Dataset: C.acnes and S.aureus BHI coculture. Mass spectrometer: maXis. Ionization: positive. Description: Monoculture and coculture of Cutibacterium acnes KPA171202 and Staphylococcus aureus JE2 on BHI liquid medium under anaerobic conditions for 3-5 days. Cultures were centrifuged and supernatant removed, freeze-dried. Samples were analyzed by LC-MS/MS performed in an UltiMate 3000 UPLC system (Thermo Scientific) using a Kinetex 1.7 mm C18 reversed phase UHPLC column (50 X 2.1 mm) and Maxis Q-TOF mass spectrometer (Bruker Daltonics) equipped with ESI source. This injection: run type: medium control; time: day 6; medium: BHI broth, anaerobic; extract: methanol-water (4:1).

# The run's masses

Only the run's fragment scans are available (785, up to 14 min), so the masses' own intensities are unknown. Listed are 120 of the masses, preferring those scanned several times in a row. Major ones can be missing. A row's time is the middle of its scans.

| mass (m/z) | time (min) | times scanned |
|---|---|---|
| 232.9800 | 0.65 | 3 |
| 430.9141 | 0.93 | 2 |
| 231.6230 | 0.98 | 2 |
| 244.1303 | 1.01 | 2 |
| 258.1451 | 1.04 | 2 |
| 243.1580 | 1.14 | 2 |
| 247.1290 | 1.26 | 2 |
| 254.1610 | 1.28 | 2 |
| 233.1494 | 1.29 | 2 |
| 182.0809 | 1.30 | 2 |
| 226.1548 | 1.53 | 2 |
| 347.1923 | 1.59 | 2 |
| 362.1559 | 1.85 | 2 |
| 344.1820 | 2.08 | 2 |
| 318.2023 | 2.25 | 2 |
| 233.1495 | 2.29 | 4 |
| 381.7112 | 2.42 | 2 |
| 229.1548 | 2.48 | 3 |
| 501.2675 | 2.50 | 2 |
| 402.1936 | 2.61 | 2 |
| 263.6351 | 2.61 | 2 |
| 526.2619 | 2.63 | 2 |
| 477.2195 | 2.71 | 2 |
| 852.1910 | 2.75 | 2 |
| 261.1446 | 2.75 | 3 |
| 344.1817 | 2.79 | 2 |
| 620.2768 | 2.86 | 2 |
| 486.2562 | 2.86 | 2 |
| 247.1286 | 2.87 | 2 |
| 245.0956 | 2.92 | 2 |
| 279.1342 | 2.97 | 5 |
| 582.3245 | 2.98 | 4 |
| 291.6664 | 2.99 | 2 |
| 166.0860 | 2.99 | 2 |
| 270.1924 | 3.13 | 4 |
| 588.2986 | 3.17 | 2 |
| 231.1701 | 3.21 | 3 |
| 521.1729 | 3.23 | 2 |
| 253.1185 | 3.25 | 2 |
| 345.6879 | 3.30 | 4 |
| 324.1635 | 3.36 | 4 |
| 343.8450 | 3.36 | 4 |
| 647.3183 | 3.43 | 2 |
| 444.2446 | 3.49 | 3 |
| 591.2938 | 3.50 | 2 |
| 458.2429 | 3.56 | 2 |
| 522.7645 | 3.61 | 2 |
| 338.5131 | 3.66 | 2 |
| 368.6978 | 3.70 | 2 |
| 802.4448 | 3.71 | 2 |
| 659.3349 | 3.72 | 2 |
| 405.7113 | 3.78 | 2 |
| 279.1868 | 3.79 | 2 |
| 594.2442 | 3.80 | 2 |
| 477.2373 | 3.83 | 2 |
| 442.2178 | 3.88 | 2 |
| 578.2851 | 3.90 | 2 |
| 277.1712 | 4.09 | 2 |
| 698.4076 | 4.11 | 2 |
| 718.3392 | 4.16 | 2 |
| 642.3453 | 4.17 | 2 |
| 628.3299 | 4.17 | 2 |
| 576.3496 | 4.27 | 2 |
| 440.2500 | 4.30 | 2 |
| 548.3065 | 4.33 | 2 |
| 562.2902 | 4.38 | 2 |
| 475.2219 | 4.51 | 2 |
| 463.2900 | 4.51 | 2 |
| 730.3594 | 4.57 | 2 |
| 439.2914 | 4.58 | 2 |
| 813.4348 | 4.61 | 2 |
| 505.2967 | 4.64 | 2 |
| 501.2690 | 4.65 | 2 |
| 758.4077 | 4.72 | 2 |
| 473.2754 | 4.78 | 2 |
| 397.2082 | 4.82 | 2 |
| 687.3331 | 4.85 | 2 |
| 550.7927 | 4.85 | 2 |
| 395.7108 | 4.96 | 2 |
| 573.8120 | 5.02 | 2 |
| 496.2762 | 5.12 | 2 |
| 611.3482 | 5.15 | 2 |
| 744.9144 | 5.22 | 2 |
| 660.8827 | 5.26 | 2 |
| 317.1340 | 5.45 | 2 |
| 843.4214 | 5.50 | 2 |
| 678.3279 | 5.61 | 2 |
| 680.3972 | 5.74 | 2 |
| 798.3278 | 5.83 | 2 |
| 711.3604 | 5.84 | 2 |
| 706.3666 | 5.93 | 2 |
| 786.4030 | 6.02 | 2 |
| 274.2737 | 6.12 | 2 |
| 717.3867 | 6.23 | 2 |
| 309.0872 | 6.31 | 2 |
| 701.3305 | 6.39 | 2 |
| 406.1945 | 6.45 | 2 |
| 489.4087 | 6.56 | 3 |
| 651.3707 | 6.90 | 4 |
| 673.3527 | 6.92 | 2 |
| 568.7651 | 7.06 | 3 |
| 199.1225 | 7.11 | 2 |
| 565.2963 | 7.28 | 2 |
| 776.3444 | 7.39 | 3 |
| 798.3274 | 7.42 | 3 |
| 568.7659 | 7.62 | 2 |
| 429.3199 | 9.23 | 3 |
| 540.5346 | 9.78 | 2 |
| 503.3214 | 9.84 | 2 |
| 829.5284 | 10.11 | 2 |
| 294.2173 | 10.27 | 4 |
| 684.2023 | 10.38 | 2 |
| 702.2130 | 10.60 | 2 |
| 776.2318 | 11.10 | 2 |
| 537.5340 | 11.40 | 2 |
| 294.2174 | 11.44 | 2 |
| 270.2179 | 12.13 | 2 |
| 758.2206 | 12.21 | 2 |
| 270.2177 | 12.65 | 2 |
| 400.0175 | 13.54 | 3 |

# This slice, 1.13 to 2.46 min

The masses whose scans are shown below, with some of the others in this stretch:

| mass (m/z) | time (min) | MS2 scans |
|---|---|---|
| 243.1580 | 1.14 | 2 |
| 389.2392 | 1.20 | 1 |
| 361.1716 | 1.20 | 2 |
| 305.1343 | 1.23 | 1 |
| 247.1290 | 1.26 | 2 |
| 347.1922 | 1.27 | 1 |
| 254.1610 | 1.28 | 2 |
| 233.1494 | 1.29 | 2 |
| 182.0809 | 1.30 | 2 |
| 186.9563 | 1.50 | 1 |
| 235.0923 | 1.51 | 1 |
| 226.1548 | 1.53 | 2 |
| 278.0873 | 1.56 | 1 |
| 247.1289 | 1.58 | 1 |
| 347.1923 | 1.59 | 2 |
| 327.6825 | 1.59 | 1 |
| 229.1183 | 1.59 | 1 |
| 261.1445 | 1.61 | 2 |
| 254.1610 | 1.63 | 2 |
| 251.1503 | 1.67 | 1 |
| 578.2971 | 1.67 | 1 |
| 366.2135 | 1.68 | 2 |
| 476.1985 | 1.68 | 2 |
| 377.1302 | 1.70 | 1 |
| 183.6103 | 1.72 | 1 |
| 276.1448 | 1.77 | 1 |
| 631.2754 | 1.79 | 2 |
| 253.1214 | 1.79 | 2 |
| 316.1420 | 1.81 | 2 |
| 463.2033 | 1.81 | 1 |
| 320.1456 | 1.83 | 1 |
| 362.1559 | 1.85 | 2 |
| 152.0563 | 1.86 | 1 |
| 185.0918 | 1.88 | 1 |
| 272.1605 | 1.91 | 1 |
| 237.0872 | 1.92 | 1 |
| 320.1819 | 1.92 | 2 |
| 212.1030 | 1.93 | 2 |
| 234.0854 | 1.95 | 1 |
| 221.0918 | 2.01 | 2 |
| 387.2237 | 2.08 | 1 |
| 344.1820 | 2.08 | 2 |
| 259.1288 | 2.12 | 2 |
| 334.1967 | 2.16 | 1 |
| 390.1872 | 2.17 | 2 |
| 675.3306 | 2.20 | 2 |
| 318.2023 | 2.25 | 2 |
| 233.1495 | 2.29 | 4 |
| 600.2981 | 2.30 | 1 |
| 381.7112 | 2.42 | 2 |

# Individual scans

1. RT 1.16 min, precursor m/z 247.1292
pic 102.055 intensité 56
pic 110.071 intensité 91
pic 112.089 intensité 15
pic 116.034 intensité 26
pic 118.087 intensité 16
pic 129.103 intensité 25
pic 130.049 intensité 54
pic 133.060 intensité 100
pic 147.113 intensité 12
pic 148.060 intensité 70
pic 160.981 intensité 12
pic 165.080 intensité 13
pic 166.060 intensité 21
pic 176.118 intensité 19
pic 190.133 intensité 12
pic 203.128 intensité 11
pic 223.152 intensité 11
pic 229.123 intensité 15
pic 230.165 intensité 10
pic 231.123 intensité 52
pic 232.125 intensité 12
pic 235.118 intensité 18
Ion formula probably C10H19N2O5+. A better scan would help confirm this.

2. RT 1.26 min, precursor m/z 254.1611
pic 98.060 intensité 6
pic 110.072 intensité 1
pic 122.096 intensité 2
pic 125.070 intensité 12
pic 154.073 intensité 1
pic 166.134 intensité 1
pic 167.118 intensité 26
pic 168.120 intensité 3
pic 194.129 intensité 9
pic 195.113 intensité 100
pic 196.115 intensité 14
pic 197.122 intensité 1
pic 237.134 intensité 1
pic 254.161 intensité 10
Tentatively Verpacamide A, NC(N)=NCCCC1NC(=O)C2CCCN2C1=O or a related isomer (C11H19N5O2, [M+H]+). Class: Carboxylic acids and derivatives.
Annotated peaks: m/z 254.161 C11H20N5O2+ (precursor) | m/z 195.113 C10H15N2O2+ loss of CH5N3 | m/z 194.129 C10H16N3O+ loss of CH4N2O | m/z 167.118 C9H15N2O+ loss of C2H5N3O | m/z 125.070 C6H9N2O+ | m/z 98.060 C5H8NO+

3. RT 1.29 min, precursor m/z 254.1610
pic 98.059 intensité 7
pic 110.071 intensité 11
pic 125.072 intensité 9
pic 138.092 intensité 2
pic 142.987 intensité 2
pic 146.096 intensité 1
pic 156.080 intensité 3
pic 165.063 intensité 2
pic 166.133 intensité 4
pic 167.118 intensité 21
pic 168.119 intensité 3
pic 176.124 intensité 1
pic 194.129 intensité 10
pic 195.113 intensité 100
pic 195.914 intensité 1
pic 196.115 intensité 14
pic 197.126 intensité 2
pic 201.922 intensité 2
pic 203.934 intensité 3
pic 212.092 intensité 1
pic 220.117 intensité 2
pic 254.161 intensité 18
Tentatively Verpacamide A, NC(N)=NCCCC1NC(=O)C2CCCN2C1=O or a related isomer (C11H19N5O2, [M+H]+).
Annotated peaks: m/z 254.161 C11H20N5O2+ (precursor) | m/z 195.113 C10H15N2O2+ loss of CH5N3 | m/z 167.118 C9H15N2O+ loss of C2H5N3O | m/z 110.071 C5H8N3+ | m/z 98.059 C5H8NO+

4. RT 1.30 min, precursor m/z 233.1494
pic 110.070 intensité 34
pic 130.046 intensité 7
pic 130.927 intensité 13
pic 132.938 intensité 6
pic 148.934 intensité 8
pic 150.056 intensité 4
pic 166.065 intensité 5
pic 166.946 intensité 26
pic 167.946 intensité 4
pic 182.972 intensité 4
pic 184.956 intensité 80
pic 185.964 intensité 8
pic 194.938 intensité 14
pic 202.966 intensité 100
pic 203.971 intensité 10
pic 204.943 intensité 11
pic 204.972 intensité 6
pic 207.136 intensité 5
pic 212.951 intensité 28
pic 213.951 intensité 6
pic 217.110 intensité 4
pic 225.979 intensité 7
Reads as inorganic or metal-containing ion.

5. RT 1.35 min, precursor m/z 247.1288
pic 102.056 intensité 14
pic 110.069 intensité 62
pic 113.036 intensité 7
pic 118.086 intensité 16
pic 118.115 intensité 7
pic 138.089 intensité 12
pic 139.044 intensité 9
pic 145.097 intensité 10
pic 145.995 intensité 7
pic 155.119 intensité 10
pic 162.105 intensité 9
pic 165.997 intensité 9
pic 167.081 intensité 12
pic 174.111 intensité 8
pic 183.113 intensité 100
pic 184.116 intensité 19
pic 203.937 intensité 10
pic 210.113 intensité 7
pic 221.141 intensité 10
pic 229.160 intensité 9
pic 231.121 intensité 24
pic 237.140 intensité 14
Ion formula probably C10H19N2O5+. A better scan would help confirm this.

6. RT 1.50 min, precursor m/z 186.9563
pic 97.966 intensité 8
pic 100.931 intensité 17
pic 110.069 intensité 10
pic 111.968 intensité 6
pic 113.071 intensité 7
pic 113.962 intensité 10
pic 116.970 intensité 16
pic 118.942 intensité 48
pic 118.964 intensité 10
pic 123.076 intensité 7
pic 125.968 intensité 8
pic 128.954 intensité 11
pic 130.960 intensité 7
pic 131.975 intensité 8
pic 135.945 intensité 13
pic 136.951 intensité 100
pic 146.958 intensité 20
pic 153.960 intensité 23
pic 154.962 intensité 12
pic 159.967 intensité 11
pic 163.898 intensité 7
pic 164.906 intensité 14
Reads as inorganic or metal-containing ion.

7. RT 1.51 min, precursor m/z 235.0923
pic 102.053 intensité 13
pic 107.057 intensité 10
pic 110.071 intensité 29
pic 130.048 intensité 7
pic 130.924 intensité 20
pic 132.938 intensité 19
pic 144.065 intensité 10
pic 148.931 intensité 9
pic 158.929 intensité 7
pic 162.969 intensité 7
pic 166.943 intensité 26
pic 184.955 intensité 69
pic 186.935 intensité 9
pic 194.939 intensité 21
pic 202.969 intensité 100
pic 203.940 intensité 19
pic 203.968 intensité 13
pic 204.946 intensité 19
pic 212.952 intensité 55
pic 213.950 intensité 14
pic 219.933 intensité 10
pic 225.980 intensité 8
Ion formula probably C8H15N2O6+. A better scan would help confirm this. Some main peaks are unassigned, so the spectrum may be mixed.

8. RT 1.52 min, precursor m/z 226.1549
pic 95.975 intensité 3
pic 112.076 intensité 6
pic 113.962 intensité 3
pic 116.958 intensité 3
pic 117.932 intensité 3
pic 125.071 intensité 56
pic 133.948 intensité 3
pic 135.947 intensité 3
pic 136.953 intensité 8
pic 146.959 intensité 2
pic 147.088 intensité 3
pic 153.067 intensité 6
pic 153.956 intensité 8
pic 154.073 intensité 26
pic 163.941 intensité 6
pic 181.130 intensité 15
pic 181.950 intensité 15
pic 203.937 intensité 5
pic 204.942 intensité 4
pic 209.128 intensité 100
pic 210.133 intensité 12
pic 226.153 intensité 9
Ion formula probably C11H20N3O2+. A better scan would help confirm this.
Annotated peaks: m/z 226.153 C11H20N3O2+ (precursor) | m/z 209.128 C11H17N2O2+ loss of NH3 | m/z 154.073 C7H10N2O2+• | m/z 125.071 C6H9N2O+ | m/z 112.076 C6H10NO+

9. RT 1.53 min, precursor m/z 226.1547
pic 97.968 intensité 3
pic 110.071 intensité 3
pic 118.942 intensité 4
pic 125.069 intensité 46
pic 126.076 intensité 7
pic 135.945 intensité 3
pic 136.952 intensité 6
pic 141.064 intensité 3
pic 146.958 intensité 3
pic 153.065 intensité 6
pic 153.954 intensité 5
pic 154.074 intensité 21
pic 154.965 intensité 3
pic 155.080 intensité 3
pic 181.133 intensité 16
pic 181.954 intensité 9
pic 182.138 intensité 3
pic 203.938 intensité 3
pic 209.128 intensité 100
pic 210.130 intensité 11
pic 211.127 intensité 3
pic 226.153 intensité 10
Ion formula probably C11H20N3O2+. A better scan would help confirm this.
Annotated peaks: m/z 226.153 C11H20N3O2+ (precursor) | m/z 209.128 C11H17N2O2+ loss of NH3 | m/z 181.133 C10H17N2O+ loss of CH3NO | m/z 154.074 C7H10N2O2+• | m/z 153.065 C7H9N2O2+ loss of C4H11N | m/z 125.069 C6H9N2O+

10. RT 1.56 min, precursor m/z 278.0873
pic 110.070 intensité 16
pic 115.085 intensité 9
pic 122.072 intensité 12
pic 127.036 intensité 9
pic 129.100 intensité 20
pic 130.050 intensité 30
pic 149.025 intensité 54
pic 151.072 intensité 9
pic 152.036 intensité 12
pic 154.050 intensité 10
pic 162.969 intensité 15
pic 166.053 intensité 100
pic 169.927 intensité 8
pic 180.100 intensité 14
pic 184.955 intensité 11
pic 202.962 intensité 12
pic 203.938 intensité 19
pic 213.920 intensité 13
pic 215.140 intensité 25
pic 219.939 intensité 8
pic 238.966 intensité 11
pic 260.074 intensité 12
Ion formula probably C10H16NO8+. This ion alone may not settle the call. Some main peaks are unassigned, so the spectrum may be mixed.

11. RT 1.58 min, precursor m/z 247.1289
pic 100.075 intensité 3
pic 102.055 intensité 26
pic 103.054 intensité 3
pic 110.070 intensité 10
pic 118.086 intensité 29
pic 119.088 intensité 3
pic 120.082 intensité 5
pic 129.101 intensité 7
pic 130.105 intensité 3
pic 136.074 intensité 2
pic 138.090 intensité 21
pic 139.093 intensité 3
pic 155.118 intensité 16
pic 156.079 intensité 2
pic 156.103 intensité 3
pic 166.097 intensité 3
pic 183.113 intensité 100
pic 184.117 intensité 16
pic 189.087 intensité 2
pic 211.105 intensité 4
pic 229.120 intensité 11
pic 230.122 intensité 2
Tentatively H-glu-val-oh, CC(C)C(NC(=O)C(N)CCC(=O)O)C(=O)O or a related isomer (C10H18N2O5, [M+H]+). Class: Carboxylic acids and derivatives.
Annotated peaks: m/z 183.113 C9H15N2O2+ loss of CH2O2 + H2O | m/z 155.118 C8H15N2O+ loss of C2H4O4 | m/z 138.090 C8H12NO+ | m/z 129.101 C6H13N2O+ | m/z 118.086 C5H12NO2+ | m/z 102.055 C4H8NO2+

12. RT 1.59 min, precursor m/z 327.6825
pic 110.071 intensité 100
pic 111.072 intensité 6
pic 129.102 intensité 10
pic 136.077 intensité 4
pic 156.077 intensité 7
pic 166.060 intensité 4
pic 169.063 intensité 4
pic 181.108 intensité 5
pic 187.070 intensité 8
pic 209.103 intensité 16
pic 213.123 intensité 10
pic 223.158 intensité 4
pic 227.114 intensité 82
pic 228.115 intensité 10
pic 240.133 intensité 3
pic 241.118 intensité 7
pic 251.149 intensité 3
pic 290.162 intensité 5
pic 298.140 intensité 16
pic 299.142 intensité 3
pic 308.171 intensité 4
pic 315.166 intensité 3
Fragments with one fitting formula: 110.071 C5H8N3+.

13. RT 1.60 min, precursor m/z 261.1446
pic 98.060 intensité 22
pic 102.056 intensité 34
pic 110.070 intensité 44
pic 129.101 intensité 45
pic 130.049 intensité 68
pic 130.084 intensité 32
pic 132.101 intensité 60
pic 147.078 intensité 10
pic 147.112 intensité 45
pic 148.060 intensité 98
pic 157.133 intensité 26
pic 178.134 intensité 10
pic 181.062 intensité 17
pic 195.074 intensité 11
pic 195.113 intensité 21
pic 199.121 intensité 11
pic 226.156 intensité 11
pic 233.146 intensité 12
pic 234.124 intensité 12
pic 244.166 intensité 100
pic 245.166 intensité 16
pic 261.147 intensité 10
Ion C11H21N2O5+, likely [M+H]+ of C11H20N2O5; structure open.
Annotated peaks: m/z 195.113 C10H15N2O2+ | m/z 157.133 C8H17N2O+ | m/z 148.060 C5H10NO4+ | m/z 147.112 C6H15N2O2+ | m/z 132.101 C6H14NO2+ | m/z 130.049 C5H8NO3+ | m/z 129.101 C6H13N2O+ | m/z 98.060 C5H8NO+

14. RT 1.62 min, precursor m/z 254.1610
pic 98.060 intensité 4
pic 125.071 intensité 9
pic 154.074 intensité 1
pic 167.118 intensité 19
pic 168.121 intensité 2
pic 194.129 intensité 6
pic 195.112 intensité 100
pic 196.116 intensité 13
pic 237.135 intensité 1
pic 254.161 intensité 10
Tentatively Verpacamide A, NC(N)=NCCCC1NC(=O)C2CCCN2C1=O or a related isomer (C11H19N5O2, [M+H]+). Class: Carboxylic acids and derivatives.
Annotated peaks: m/z 254.161 C11H20N5O2+ (precursor) | m/z 195.112 C10H15N2O2+ loss of CH5N3 | m/z 194.129 C10H16N3O+ loss of CH4N2O | m/z 167.118 C9H15N2O+ loss of C2H5N3O | m/z 125.071 C6H9N2O+

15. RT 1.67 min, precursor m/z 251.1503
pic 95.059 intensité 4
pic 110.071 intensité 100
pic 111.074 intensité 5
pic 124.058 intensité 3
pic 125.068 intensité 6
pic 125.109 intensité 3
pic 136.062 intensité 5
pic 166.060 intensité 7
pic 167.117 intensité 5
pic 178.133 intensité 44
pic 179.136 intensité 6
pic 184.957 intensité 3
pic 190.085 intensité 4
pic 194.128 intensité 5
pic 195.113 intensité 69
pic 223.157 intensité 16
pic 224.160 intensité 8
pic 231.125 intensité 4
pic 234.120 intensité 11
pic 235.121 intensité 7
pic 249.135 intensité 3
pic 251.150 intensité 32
Ion C12H19N4O2+, likely [M+H]+ of C12H18N4O2; structure open.
Annotated peaks: m/z 251.150 C12H19N4O2+ (precursor) | m/z 195.113 C10H15N2O2+ loss of C2H4N2 | m/z 194.128 C10H16N3O+ loss of C2H3NO | m/z 178.133 C10H16N3+ loss of C2H3NO2 | m/z 167.117 C9H15N2O+ loss of C3H4N2O | m/z 166.060 C7H8N3O2+ loss of C5H11N | m/z 110.071 C5H8N3+
Chance of each structure for C12H18N4O2 [M+H]+: Cyclo(histidyl-leucyl), CC(C)CC1NC(=O)C(Cc2cnc[nH]2)NC1=O: 37% | other: 63%

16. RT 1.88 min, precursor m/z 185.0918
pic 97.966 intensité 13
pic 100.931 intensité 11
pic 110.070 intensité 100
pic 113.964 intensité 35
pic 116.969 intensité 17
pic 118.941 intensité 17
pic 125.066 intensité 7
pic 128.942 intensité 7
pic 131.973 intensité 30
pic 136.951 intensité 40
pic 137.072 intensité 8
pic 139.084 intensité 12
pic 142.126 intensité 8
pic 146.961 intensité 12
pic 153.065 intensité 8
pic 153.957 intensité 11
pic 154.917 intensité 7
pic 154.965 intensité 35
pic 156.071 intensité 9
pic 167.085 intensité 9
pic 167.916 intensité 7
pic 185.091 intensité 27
Ion C8H13N2O3+, likely [M+H]+ of C8H12N2O3; structure open. Some main peaks are unassigned, so the spectrum may be mixed.

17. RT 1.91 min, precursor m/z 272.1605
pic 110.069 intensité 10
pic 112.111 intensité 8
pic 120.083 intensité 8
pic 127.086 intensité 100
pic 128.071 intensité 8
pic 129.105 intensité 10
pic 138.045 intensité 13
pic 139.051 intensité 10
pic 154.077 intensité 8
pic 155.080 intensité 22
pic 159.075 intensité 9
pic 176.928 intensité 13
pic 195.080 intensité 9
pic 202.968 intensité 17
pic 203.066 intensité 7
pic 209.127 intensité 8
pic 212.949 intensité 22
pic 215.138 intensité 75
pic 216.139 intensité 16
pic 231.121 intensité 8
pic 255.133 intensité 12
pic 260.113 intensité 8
Ion formula probably C12H22N3O4+.
Annotated peaks: m/z 255.133 C12H19N2O4+ loss of NH3 | m/z 215.138 C10H19N2O3+ loss of C2H3NO | m/z 209.127 C11H17N2O2+ loss of CH5NO2 | m/z 159.075 C6H11N2O3+ | m/z 155.080 C7H11N2O2+ | m/z 138.045 C11H6+• | m/z 127.086 C6H11N2O+ | m/z 112.111 C7H14N+
Chance of each structure for C12H21N3O4 [M+H]+: Gly-Pro-Val, CC(C)C(NC(=O)C1CCCN1C(=O)CN)C(=O)O: 20% | other: 80%

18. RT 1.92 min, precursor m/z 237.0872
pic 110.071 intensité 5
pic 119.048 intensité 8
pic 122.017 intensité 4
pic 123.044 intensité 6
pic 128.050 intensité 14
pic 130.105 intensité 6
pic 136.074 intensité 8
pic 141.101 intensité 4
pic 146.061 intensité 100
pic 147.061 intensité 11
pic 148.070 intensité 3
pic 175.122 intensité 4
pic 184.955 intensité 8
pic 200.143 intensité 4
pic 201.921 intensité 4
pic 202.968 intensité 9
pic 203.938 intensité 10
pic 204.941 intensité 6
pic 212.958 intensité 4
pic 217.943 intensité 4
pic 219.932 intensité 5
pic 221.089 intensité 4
Ion formula probably C11H13N2O4+. A better scan would help confirm this.

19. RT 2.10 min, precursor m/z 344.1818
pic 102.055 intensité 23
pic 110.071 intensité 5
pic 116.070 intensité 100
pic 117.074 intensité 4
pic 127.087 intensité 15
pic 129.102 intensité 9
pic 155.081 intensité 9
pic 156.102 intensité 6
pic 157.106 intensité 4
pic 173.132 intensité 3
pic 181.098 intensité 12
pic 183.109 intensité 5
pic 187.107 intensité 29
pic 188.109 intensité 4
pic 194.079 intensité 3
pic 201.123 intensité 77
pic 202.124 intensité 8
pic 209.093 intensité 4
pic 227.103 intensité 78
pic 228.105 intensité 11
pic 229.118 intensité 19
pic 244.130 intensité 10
Ion formula probably C15H26N3O6+.
Annotated peaks: m/z 229.118 C10H17N2O4+ | m/z 201.123 C9H17N2O3+ | m/z 187.107 C8H15N2O3+ | m/z 155.081 C7H11N2O2+ | m/z 129.102 C6H13N2O+ | m/z 127.087 C6H11N2O+ | m/z 116.070 C5H10NO2+ | m/z 110.071 C5H8N3+ | m/z 102.055 C4H8NO2+

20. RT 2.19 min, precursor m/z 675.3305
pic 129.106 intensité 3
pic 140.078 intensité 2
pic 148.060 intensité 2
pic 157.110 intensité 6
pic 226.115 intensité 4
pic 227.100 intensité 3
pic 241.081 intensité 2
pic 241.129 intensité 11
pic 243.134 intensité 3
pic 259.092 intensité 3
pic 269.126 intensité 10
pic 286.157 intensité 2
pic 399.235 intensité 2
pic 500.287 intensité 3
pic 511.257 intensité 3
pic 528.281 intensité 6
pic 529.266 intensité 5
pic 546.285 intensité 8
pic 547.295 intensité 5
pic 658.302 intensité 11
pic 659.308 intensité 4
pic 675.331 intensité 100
Ion C27H47N8O12+, likely [M+H]+ of C27H46N8O12; structure open.
Annotated peaks: m/z 675.331 C27H47N8O12+ (precursor) | m/z 658.302 C27H44N7O12+ loss of NH3 | m/z 546.285 C22H40N7O9+ | m/z 286.157 C21H20N+ | m/z 227.100 C8H13N5O3+• | m/z 148.060 C5H10NO4+
Chance of each structure for C27H46N8O12 [M+H]+: CC(C)CC(NC(=O)C(CCC(=O)O)NC(=O)C(N)CCCN=C(N)N)C(=O)NC(CCC(=O)O)C(=O)NC(CCC(=O)O)C(=O)O: 16% | CCC(C)C(NC(=O)C(CCC(=O)O)NC(=O)C(N)CCCNC(=N)N)C(=O)NC(CCC(=O)O)C(=O)NC(CCC(=O)O)C(=O)O (in silico): 5% | other: 79%

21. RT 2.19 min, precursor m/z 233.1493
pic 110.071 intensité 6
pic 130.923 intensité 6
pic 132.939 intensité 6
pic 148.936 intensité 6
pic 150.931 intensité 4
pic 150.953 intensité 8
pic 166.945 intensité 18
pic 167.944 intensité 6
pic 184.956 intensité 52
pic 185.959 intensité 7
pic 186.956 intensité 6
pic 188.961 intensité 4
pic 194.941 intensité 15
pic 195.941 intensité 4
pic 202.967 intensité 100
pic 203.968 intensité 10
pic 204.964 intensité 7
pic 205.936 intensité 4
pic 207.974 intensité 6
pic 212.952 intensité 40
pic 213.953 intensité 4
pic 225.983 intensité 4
Reads as inorganic or metal-containing ion.

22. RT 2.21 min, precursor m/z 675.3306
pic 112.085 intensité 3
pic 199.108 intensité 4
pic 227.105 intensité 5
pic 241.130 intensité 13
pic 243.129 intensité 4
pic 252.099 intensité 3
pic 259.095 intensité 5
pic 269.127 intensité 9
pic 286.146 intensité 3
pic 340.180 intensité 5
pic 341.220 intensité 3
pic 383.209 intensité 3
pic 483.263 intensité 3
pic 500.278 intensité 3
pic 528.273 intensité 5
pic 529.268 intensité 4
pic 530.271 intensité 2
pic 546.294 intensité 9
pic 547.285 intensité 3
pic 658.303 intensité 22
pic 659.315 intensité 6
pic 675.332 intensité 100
Ion C27H47N8O12+, likely [M+H]+ of C27H46N8O12; structure open.
Annotated peaks: m/z 675.332 C27H47N8O12+ (precursor) | m/z 658.303 C27H44N7O12+ loss of NH3 | m/z 530.271 C25H36N7O6+ | m/z 269.127 C16H17N2O2+ | m/z 259.095 C15H15O4+ | m/z 252.099 C12H10N7+ | m/z 227.105 C15H15O2+
Chance of each structure for C27H46N8O12 [M+H]+: CC(C)CC(NC(=O)C(CCC(=O)O)NC(=O)C(N)CCCN=C(N)N)C(=O)NC(CCC(=O)O)C(=O)NC(CCC(=O)O)C(=O)O: 16% | CCC(C)C(NC(=O)C(CCC(=O)O)NC(=O)C(N)CCCNC(=N)N)C(=O)NC(CCC(=O)O)C(=O)NC(CCC(=O)O)C(=O)O (in silico): 5% | other: 79%

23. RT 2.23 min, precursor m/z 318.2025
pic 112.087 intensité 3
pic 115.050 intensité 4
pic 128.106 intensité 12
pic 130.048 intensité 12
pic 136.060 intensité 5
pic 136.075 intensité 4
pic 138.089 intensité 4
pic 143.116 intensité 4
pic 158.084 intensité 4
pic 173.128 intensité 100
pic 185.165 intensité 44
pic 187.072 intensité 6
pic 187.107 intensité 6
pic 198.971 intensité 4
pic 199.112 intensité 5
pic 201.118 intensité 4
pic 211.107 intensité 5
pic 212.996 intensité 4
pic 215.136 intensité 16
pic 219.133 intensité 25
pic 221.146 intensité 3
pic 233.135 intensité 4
Ion C14H28N3O5+, likely [M+H]+ of C14H27N3O5; structure open.
Annotated peaks: m/z 219.133 C9H19N2O4+ loss of C5H9NO | m/z 187.107 C8H15N2O3+ | m/z 185.165 C10H21N2O+ | m/z 173.128 C8H17N2O2+ | m/z 136.060 C4H10NO4+ | m/z 128.106 C7H14NO+
Chance of each structure for C14H27N3O5 [M+H]+: Ser-Leu-Val, CC(C)CC(NC(=O)C(N)CO)C(=O)NC(C(=O)O)C(C)C: 37% | Val-Leu-Ser, CC(C)CC(NC(=O)C(N)C(C)C)C(=O)NC(CO)C(=O)O: 7% | Ser-Ile-Val, CCC(C)C(NC(=O)C(N)CO)C(=O)NC(C(=O)O)C(C)C: 5% | other: 51%

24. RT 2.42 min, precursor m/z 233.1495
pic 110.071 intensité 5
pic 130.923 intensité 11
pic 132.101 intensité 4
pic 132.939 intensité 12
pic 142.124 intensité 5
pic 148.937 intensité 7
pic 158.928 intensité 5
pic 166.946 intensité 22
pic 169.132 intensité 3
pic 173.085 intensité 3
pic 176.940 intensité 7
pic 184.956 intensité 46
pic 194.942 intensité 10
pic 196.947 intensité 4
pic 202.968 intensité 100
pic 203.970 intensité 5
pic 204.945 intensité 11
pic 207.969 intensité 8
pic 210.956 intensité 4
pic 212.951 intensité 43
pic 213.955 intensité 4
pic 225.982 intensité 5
Reads as inorganic or metal-containing ion.

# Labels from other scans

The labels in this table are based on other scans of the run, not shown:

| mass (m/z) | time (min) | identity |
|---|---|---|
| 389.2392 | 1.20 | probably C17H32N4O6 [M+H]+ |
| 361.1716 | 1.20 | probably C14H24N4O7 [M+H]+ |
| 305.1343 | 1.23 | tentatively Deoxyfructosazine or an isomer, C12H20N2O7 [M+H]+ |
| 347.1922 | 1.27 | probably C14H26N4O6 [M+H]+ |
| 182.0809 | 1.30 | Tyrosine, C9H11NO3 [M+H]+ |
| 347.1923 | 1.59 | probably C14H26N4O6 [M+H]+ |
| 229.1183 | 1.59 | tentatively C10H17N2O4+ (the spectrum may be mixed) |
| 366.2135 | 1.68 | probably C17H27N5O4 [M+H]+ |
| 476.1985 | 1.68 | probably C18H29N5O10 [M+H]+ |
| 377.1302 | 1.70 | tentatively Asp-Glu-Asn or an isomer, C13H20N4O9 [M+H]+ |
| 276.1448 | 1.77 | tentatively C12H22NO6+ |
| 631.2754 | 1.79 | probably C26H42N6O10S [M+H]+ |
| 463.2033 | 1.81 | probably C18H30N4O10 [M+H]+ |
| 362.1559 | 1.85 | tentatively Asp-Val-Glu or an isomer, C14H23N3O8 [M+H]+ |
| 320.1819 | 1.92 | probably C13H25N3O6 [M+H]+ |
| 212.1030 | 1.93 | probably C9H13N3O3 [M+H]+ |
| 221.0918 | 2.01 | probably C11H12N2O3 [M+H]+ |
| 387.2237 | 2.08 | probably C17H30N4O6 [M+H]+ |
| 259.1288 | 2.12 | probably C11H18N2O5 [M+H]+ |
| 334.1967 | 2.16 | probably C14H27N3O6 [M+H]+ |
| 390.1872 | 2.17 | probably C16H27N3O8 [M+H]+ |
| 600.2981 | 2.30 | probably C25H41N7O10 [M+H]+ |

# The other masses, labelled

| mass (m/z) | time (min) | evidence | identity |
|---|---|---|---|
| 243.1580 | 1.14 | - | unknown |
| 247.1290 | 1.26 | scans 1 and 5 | tentatively C10H19N2O5+ |
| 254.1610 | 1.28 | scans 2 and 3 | tentatively Verpacamide A or an isomer, C11H19N5O2 [M+H]+ |
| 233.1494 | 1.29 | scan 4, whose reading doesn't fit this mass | unknown |
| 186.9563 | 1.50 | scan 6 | probably an inorganic or metal-containing ion |
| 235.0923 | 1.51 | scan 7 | tentatively C8H15N2O6+ (the spectrum may be mixed) |
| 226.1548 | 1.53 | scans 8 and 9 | tentatively C11H20N3O2+ |
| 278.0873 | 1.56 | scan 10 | tentatively C10H16NO8+ (the spectrum may be mixed) |
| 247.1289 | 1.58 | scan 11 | tentatively H-glu-val-oh or an isomer, C10H18N2O5 [M+H]+ |
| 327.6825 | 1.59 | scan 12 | unknown |
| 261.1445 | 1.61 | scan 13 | probably C11H20N2O5 [M+H]+ |
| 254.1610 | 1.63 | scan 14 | tentatively Verpacamide A or an isomer, C11H19N5O2 [M+H]+ |
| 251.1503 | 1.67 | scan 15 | probably C12H18N4O2 [M+H]+ |
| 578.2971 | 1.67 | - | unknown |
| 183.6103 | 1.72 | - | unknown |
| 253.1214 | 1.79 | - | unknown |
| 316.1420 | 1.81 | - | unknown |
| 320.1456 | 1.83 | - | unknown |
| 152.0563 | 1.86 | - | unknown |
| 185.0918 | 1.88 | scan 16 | probably C8H12N2O3 [M+H]+ (the spectrum may be mixed) |
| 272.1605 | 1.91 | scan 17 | tentatively C12H22N3O4+ |
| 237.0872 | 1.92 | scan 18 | tentatively C11H13N2O4+ |
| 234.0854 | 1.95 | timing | probably [M+Na]+ of the molecule that gives 212.1030 (C9H13N3O3) |
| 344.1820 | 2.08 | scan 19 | tentatively C15H26N3O6+ |
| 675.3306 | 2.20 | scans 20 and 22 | probably C27H46N8O12 [M+H]+ |
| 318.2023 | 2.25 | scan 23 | probably C14H27N3O5 [M+H]+ |
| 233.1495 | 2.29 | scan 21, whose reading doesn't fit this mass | unknown |
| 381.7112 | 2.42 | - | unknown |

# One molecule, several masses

- At 1.93 min, 2 masses probably come from one molecule, C9H13N3O3: 212.1030 [M+H]+ and 234.0854 [M+Na]+.